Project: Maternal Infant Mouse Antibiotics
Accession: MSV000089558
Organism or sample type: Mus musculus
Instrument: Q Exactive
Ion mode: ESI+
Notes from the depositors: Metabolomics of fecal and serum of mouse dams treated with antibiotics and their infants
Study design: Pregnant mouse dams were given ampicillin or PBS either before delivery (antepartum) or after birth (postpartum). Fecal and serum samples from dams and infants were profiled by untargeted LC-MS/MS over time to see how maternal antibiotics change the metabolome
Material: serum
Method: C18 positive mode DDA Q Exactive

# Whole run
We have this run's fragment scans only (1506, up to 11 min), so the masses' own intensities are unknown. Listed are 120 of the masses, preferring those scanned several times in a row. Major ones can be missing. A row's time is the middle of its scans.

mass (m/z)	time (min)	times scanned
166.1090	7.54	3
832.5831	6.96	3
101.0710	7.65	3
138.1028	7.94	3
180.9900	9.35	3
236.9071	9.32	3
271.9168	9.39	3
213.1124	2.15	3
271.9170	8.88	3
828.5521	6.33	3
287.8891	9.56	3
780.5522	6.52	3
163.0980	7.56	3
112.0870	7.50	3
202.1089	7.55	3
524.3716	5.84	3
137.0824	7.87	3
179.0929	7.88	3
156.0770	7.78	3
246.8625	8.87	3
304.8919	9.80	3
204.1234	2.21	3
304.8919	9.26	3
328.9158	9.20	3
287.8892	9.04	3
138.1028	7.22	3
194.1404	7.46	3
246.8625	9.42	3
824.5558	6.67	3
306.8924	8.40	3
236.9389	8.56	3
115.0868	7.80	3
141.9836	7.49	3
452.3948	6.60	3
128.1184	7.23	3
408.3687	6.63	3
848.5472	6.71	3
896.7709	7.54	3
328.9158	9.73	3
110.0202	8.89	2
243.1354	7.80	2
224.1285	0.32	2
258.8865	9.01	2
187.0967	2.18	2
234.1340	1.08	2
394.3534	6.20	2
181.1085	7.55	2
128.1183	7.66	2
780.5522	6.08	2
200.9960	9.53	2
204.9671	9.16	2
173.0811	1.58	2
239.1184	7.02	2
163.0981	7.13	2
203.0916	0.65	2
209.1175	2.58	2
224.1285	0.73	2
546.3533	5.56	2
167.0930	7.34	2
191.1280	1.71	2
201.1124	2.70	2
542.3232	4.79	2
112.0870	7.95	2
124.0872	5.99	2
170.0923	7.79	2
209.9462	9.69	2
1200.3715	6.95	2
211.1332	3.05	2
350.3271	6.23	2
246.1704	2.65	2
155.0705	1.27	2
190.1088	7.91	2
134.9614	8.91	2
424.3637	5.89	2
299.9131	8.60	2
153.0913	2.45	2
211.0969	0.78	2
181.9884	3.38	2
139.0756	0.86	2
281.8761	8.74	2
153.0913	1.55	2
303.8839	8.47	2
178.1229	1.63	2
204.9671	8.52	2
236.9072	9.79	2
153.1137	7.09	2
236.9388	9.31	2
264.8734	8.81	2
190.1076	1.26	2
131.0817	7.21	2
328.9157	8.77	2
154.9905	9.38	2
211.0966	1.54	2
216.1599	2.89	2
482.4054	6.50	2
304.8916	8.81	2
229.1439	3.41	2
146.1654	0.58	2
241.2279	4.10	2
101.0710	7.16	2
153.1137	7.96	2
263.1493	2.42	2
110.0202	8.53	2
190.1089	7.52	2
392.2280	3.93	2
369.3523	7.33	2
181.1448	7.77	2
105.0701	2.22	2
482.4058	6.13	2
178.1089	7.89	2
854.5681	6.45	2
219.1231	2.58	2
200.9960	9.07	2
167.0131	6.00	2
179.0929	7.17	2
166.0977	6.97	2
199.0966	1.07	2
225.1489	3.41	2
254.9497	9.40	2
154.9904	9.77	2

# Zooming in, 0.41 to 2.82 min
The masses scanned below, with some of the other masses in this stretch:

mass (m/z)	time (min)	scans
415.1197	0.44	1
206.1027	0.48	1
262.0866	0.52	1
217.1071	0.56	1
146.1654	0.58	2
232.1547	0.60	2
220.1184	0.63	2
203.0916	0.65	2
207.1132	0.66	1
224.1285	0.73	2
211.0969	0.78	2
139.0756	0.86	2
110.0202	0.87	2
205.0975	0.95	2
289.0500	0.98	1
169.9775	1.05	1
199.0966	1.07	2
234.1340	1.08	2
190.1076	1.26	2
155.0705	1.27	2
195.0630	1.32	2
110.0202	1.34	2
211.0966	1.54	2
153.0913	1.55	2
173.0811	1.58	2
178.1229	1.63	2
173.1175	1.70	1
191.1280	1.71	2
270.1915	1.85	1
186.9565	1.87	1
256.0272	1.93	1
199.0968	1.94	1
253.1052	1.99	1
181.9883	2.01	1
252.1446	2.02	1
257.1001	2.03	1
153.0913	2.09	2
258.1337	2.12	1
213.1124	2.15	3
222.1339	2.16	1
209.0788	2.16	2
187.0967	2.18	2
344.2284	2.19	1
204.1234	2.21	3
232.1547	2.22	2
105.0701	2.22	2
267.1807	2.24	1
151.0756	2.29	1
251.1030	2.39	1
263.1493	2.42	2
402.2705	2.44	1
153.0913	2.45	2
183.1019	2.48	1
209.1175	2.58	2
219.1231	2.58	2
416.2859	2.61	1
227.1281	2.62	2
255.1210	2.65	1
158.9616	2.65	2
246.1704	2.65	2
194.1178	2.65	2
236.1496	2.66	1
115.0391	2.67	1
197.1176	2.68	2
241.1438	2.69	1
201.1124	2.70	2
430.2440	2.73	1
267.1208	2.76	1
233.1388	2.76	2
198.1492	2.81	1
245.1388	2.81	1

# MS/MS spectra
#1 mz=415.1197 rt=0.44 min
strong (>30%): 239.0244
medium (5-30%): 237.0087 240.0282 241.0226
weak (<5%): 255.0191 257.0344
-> Unknown.

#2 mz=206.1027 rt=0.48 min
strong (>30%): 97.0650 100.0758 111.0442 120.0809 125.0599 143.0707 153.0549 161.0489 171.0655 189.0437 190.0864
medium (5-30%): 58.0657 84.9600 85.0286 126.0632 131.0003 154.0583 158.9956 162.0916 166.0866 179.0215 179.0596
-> Ion formula C8H16NO5+; adduct and structure open.
Peaks: 85.0286: C4H5O2+; 97.0650: C6H9O+; 111.0442: C6H7O2+; 125.0599: C7H9O2+; 143.0707: C7H11O3+; 153.0549: C8H9O3+; 171.0655: C8H11O4+

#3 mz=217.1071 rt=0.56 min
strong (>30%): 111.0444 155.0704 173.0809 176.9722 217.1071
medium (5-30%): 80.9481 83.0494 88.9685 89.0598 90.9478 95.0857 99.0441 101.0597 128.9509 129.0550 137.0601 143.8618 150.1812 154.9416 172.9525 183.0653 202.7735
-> Ion formula probably C10H17O5+.
Candidates, with the chance of each: 22% Lactone G (AA-DEG), O=C1CCCCC(=O)OCCOCCO1 as [M+H]+; 7% bis(2-hydroxyethyl) hexanedioate, O=C(CCCCC(=O)OCCO)OCCO as [M+H-H2O]+; 71% other
Peaks: 83.0494: C5H7O+; 89.0598: C4H9O2+; 95.0857: C7H11+; 99.0441: C5H7O2+; 101.0597: C5H9O2+; 111.0444: C6H7O2+; 129.0550: C6H9O3+; 137.0601: C8H9O2+; 155.0704: C8H11O3+; 173.0809: C8H13O4+; 183.0653: C9H11O4+; 217.1071: C10H17O5+ (precursor)

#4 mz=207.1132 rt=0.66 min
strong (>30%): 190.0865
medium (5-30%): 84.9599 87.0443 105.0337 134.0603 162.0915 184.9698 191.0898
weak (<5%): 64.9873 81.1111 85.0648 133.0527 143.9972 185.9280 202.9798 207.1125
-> Ion formula C11H15N2O2+; adduct and structure open.
Peaks: 87.0443: C4H7O2+; 105.0337: C7H5O+; 134.0603: C8H8NO+; 162.0915: C10H12NO+; 190.0865: C11H12NO2+; 207.1125: C11H15N2O2+ (precursor)

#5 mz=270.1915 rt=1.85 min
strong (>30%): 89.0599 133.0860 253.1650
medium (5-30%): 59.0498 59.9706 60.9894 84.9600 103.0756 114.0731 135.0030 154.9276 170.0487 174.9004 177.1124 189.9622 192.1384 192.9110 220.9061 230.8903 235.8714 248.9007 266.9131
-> [M+NH4]+ of C11H24O6; best candidate, uncertain: 2,5,8,11,14-Pentaoxahexadecan-16-ol, COCCOCCOCCOCCOCCO. Likely class: Organooxygen compounds.
Candidates for C11H24O6 [M+NH4]+, with the chance of each: 53% 2,5,8,11,14-Pentaoxahexadecan-16-ol, COCCOCCOCCOCCOCCO; 3% OCCCOCCOCCOCCOCCO (in silico); 44% other
Peaks: 59.0498: C3H7O+; 89.0599: C4H9O2+; 103.0756: C5H11O2+; 133.0860: C6H13O3+; 177.1124: C8H17O4+; 253.1650: C11H25O6+

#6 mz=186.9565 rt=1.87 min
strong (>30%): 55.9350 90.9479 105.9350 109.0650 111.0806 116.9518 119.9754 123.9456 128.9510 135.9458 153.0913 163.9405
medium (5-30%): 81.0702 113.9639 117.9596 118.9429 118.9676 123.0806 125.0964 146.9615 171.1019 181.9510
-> Likely inorganic or metal-containing ion.

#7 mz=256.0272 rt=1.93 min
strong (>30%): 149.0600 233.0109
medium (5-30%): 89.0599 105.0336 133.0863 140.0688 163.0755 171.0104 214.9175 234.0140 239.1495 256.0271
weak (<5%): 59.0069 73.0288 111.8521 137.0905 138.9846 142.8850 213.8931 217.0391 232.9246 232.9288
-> Likely metal adduct ion.

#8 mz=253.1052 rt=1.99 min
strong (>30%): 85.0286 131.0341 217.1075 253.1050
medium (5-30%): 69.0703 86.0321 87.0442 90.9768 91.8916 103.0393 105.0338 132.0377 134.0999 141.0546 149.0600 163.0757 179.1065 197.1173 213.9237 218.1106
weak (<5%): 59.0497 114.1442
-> C11H18NaO5+; most likely C11H18O5 as [M+Na]+. No structure assigned. Another ion of the same compound would help confirm this.
Peaks: 59.0497: C3H7O+; 69.0703: C5H9+; 85.0286: C4H5O2+; 87.0442: C4H7O2+; 103.0393: C4H7O3+; 105.0338: C7H5O+; 131.0341: C5H7O4+; 141.0546: C7H9O3+; 149.0600: C9H9O2+; 163.0757: C10H11O2+; 179.1065: C11H15O2+; 217.1075: C10H17O5+; 253.1050: C11H18NaO5+ (precursor)

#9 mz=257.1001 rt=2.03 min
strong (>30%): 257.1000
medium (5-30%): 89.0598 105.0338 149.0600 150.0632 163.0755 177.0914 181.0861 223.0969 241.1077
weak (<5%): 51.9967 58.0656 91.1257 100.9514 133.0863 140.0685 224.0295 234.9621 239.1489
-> C10H18NaO6+; most likely C10H18O6 as [M+Na]+. No structure assigned. Another ion of the same compound would help confirm this.
Peaks: 89.0598: C4H9O2+; 105.0338: C7H5O+; 133.0863: C6H13O3+; 149.0600: C9H9O2+; 163.0755: C10H11O2+; 181.0861: C10H13O3+; 257.1000: C10H18NaO6+ (precursor)

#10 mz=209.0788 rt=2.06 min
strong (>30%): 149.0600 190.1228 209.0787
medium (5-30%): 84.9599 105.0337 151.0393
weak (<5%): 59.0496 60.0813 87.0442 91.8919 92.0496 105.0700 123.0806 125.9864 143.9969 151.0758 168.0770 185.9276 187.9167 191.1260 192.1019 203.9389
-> Ion formula C9H14NaO4+; adduct and structure open. Another ion of the same compound would help confirm this.

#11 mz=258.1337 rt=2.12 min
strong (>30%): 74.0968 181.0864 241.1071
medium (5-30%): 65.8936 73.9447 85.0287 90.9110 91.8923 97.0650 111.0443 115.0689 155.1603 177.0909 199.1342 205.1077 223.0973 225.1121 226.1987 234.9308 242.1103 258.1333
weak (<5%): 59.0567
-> Ion formula C12H20NO5+; adduct and structure open.
Peaks: 85.0287: C4H5O2+; 97.0650: C6H9O+; 111.0443: C6H7O2+; 177.0909: C11H13O2+; 181.0864: C10H13O3+; 199.1342: C11H19O3+; 205.1077: C9H17O5+; 223.0973: C12H15O4+; 241.1071: C12H17O5+; 258.1333: C12H20NO5+ (precursor)

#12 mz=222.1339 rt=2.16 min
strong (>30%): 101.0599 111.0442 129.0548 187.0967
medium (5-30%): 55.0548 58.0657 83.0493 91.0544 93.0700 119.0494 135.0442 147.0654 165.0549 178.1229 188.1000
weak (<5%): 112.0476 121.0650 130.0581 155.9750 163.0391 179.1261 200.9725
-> Ion formula C9H20NO5+; adduct and structure open.
Peaks: 55.0548: C4H7+; 83.0493: C5H7O+; 91.0544: C7H7+; 93.0700: C7H9+; 101.0599: C5H9O2+; 111.0442: C6H7O2+; 119.0494: C8H7O+; 121.0650: C8H9O+; 129.0548: C6H9O3+; 147.0654: C6H11O4+; 187.0967: C9H15O4+

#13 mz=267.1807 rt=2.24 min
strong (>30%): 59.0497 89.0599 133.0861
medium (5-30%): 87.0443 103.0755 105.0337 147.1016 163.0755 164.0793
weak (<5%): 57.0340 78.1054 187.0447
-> C12H27O6+; most likely C12H26O6 as [M+H]+. No structure assigned. Likely class: Organooxygen compounds.
Candidates for C12H26O6 [M+H]+, with the chance of each: 9% 2,5,8,11,14,17-Hexaoxaoctadecane, COCCOCCOCCOCCOCCOC; 3% OCCCOCCCOCCOCCOCCO (in silico); 88% other
Peaks: 59.0497: C3H7O+; 87.0443: C4H7O2+; 89.0599: C4H9O2+; 103.0755: C5H11O2+; 105.0337: C7H5O+; 133.0861: C6H13O3+; 147.1016: C7H15O3+

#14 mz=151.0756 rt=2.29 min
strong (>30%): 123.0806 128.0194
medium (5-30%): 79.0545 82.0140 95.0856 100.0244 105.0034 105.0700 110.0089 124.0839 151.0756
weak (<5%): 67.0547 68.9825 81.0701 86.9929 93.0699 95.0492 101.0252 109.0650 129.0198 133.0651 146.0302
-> Ion formula C9H11O2+; adduct and structure open.
Peaks: 67.0547: C5H7+; 79.0545: C6H7+; 95.0856: C7H11+; 105.0700: C8H9+; 123.0806: C8H11O+; 151.0756: C9H11O2+ (precursor)

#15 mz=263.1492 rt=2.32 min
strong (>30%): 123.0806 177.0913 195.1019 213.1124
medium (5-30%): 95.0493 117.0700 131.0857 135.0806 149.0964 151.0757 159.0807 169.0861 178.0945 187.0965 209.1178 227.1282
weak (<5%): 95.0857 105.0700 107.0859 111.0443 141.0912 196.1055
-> C12H23O6+; most likely C12H22O6 as [M+H]+. No structure assigned.
Peaks: 95.0493: C6H7O+; 95.0857: C7H11+; 105.0700: C8H9+; 107.0859: C8H11+; 111.0443: C6H7O2+; 117.0700: C9H9+; 123.0806: C8H11O+; 131.0857: C10H11+; 135.0806: C9H11O+; 149.0964: C10H13O+; 151.0757: C9H11O2+; 159.0807: C11H11O+; 169.0861: C9H13O3+; 177.0913: C11H13O2+; 187.0965: C9H15O4+; 195.1019: C11H15O3+; 209.1178: C12H17O3+; 213.1124: C11H17O4+; 227.1282: C12H19O4+

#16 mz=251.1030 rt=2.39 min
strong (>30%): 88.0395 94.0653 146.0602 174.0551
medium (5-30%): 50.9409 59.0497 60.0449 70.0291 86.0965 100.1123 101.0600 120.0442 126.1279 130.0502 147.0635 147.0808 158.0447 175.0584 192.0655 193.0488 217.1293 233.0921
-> [M+H]+ of C12H14N2O4; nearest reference N(C(C)=O)C(CC(=O)c1ccccc1N)C(=O)O, or a close isomer.
Peaks: 60.0449: C2H6NO+; 70.0291: C3H4NO+; 88.0395: C3H6NO2+; 94.0653: C6H8N+; 120.0442: C7H6NO+; 130.0502: C5H8NO3+; 146.0602: C9H8NO+; 158.0447: C6H8NO4+; 174.0551: C10H8NO2+; 192.0655: C10H10NO3+; 233.0921: C12H13N2O3+

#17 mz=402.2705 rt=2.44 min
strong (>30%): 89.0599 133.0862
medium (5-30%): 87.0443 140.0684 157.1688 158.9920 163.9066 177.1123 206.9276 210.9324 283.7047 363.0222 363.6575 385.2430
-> C17H40NO9+; most likely C17H36O9 as [M+NH4]+. No structure assigned. Likely class: Organooxygen compounds.
Candidates for C17H36O9 [M+NH4]+, with the chance of each: 23% COCCOCCOCCOCCOCCOCCOCCOCCO; 6% OCCOCCOCCOCCCOCCOCCOCCOCCO (in silico); 3% OCCOCCOCCCOCCOCCOCCOCCOCCO (in silico); 68% other
Peaks: 87.0443: C4H7O2+; 89.0599: C4H9O2+; 133.0862: C6H13O3+; 177.1123: C8H17O4+; 385.2430: C17H37O9+

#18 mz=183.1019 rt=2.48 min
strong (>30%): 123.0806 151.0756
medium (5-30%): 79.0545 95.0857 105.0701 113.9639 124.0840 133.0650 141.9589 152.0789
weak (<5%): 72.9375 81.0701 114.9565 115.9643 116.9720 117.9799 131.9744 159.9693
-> Ion formula C10H15O3+; adduct and structure open. Possibly formed in the source.
Peaks: 79.0545: C6H7+; 95.0857: C7H11+; 105.0701: C8H9+; 123.0806: C8H11O+; 133.0650: C9H9O+; 151.0756: C9H11O2+

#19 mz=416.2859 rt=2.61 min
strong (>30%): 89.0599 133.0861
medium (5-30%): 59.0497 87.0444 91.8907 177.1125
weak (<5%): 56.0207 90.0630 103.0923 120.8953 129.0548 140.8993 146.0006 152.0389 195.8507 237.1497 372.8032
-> C18H42NO9+; most likely C18H38O9 as [M+NH4]+. No structure assigned.
Peaks: 59.0497: C3H7O+; 87.0444: C4H7O2+; 89.0599: C4H9O2+; 129.0548: C6H9O3+; 133.0861: C6H13O3+; 177.1125: C8H17O4+

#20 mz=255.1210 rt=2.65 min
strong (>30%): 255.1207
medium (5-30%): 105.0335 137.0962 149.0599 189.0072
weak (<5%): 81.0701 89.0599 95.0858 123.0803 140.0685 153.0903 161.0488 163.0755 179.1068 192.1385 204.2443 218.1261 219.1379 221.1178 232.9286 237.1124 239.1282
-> C11H20NaO5+; most likely C11H20O5 as [M+Na]+. No structure assigned. Another ion of the same compound would help confirm this.
Peaks: 81.0701: C6H9+; 89.0599: C4H9O2+; 95.0858: C7H11+; 105.0335: C7H5O+; 123.0803: C8H11O+; 137.0962: C9H13O+; 149.0599: C9H9O2+; 163.0755: C10H11O2+; 179.1068: C11H15O2+; 255.1207: C11H20NaO5+ (precursor)

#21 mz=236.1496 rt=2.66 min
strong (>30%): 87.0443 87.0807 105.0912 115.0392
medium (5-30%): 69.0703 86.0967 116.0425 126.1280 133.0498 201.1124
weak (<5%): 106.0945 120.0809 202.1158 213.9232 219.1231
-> Ion formula C10H22NO5+; adduct and structure open.
Peaks: 69.0703: C5H9+; 87.0443: C4H7O2+; 87.0807: C5H11O+; 105.0912: C5H13O2+; 115.0392: C5H7O3+; 133.0498: C5H9O4+; 201.1124: C10H17O4+

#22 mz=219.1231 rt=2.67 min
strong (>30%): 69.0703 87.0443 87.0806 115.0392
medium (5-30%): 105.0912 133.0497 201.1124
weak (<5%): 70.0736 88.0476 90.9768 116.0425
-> [M+H]+ of C10H18O5; best candidate, uncertain: neopentyl glycol glutarate, CC(C)(CO)COC(=O)CCCC(=O)O.
Candidates for C10H18O5 [M+H]+, with the chance of each: 64% neopentyl glycol glutarate, CC(C)(CO)COC(=O)CCCC(=O)O; 4% 5-(5-hydroxypentoxy)-5-oxopentanoic acid, O=C(O)CCCC(=O)OCCCCCO; 32% other
Peaks: 69.0703: C5H9+; 87.0443: C4H7O2+; 87.0806: C5H11O+; 105.0912: C5H13O2+; 115.0392: C5H7O3+; 133.0497: C5H9O4+; 201.1124: C10H17O4+

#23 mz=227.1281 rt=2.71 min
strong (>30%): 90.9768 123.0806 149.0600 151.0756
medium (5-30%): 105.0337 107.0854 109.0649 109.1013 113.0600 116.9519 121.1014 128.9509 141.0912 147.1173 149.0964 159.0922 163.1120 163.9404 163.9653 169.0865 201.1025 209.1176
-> C12H19O4+; most likely C12H18O4 as [M+H]+. No structure assigned.
Peaks: 105.0337: C7H5O+; 107.0854: C8H11+; 109.0649: C7H9O+; 109.1013: C8H13+; 113.0600: C6H9O2+; 121.1014: C9H13+; 123.0806: C8H11O+; 141.0912: C8H13O2+; 147.1173: C11H15+; 149.0600: C9H9O2+; 149.0964: C10H13O+; 151.0756: C9H11O2+; 163.1120: C11H15O+; 169.0865: C9H13O3+; 209.1176: C12H17O3+

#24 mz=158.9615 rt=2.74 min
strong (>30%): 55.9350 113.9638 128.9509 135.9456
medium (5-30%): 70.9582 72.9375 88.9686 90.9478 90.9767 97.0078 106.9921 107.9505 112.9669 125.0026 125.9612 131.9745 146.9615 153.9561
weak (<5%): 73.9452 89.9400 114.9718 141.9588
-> Likely salt cluster ion.

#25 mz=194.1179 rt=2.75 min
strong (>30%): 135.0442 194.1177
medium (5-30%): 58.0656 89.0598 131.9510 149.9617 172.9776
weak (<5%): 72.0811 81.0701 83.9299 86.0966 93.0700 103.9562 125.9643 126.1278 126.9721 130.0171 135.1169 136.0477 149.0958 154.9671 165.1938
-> Ion formula probably C11H16NO2+.
Candidates for C11H16NO2 [M]+, with the chance of each: 36% (3-carboxyphenyl)methyl-trimethylazanium, C[N+](C)(C)Cc1cccc(C(=O)O)c1; 5% (4-carboxyphenyl)methyl-trimethylazanium, C[N+](C)(C)Cc1ccc(C(=O)O)cc1; 59% other
Peaks: 58.0656: C3H8N+; 72.0811: C4H10N+; 86.0966: C5H12N+; 93.0700: C7H9+; 135.0442: C8H7O2+; 135.1169: C10H15+; 194.1177: C11H16NO2+ (precursor)

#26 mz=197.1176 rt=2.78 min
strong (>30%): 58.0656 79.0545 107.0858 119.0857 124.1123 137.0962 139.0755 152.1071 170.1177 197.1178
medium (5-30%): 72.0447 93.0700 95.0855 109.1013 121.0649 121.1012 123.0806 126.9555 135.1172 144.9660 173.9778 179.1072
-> Ion formula C11H17O3+; adduct and structure open.
Candidates for C11H16O3 [M+H]+, with the chance of each: 26% Loliolide, CC1(C)CC(O)CC2(C)OC(=O)C=C12; 8% methyl 2-oxo-5-propan-2-ylidenecyclohexane-1-carboxylate, COC(=O)C1CC(=C(C)C)CCC1=O; 6% Pestalafuranone C, CCCC1=C(CCC(C)=O)COC1=O; 6% methyl 4-oxo-2-propan-2-ylcyclohex-2-ene-1-carboxylate, COC(=O)C1CCC(=O)C=C1C(C)C; 54% other
Peaks: 79.0545: C6H7+; 93.0700: C7H9+; 95.0855: C7H11+; 107.0858: C8H11+; 109.1013: C8H13+; 119.0857: C9H11+; 121.0649: C8H9O+; 121.1012: C9H13+; 123.0806: C8H11O+; 135.1172: C10H15+; 137.0962: C9H13O+; 139.0755: C8H11O2+; 179.1072: C11H15O2+; 197.1178: C11H17O3+ (precursor)

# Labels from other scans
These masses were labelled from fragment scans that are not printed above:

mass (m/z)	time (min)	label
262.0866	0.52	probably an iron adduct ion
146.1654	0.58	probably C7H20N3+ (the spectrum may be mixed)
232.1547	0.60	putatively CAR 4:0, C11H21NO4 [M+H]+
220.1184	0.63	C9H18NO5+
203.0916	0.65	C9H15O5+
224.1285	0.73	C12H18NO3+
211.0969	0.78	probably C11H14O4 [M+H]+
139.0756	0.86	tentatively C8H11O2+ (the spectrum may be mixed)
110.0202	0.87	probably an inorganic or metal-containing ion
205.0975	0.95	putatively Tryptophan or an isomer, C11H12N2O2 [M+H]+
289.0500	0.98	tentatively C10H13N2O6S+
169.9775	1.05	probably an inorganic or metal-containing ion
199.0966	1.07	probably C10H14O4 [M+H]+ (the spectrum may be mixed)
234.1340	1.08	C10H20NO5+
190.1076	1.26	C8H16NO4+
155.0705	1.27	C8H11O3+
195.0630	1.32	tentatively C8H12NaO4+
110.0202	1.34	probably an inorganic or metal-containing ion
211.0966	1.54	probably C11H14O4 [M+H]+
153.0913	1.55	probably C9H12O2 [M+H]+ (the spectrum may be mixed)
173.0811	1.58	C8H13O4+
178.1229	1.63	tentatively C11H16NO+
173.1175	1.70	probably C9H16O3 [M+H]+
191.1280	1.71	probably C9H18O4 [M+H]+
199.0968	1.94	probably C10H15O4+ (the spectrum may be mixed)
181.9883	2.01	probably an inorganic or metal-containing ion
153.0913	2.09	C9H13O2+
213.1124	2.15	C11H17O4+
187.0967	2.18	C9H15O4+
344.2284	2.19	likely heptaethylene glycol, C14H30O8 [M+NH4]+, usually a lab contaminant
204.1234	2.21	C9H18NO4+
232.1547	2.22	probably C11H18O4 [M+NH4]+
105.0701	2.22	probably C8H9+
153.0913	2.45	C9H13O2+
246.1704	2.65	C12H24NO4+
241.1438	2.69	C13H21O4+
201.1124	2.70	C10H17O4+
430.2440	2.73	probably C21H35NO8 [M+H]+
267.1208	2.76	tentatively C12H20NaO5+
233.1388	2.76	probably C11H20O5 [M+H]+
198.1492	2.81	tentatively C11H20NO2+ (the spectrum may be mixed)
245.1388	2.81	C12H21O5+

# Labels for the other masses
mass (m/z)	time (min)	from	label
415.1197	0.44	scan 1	unlabelled
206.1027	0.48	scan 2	C8H16NO5+
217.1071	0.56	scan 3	tentatively C10H17O5+
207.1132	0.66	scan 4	C11H15N2O2+
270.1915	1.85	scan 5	tentatively 2,5,8,11,14-Pentaoxahexadecan-16-ol, C11H24O6 [M+NH4]+, usually a lab contaminant
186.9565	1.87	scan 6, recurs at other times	probably an inorganic or metal-containing ion (perhaps background, or a peak's tail)
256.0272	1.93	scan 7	probably a metal adduct ion
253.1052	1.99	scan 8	probably C11H18O5 [M+Na]+
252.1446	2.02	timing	probably [M+NH4]+ of the molecule that gives 257.1001 (C10H18O6)
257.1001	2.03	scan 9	probably C10H18O6 [M+Na]+
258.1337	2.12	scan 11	C12H20NO5+
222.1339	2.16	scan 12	C9H20NO5+
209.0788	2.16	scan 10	probably C9H14NaO4+
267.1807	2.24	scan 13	probably C12H26O6 [M+H]+
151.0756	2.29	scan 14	C9H11O2+
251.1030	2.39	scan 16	tentatively CC(=O)NC(CC(=O)c1ccccc1N)C(=O)O or an isomer, C12H14N2O4 [M+H]+
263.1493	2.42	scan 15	probably C12H22O6 [M+H]+
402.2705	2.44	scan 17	probably C17H36O9 [M+NH4]+
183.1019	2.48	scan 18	C10H15O3+
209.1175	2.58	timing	probably [M+H-H2O]+ of the molecule that gives 227.1281 (C12H18O4)
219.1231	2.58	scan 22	tentatively neopentyl glycol glutarate, C10H18O5 [M+H]+
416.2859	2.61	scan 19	probably C18H38O9 [M+NH4]+
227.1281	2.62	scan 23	probably C12H18O4 [M+H]+
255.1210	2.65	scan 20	probably C11H20O5 [M+Na]+
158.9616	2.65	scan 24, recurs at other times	probably a salt cluster ion (perhaps background, or a peak's tail)
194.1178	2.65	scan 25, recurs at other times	tentatively C11H16NO2+ (perhaps background, or a peak's tail)
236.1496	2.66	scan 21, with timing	probably [M+NH4]+ of the molecule that gives 219.1231 (tentatively neopentyl glycol glutarate)
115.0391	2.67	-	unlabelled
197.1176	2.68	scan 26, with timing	probably [M+H-2H2O]+ of the molecule that gives 233.1388 (C11H20O5)

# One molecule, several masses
- At 2.03 min, 2 masses probably come from one molecule, C10H18O6: 257.1001 [M+Na]+ and 252.1446 [M+NH4]+.
- At 2.58 min, 2 masses probably come from one molecule, tentatively neopentyl glycol glutarate (C10H18O5): 219.1231 [M+H]+ and 236.1496 [M+NH4]+.
- At 2.62 min, 2 masses probably come from one molecule, C12H18O4: 227.1281 [M+H]+ and 209.1175 [M+H-H2O]+.
- At 2.76 min, 2 masses probably come from one molecule, C11H20O5: 233.1388 [M+H]+ and 197.1176 [M+H-2H2O]+.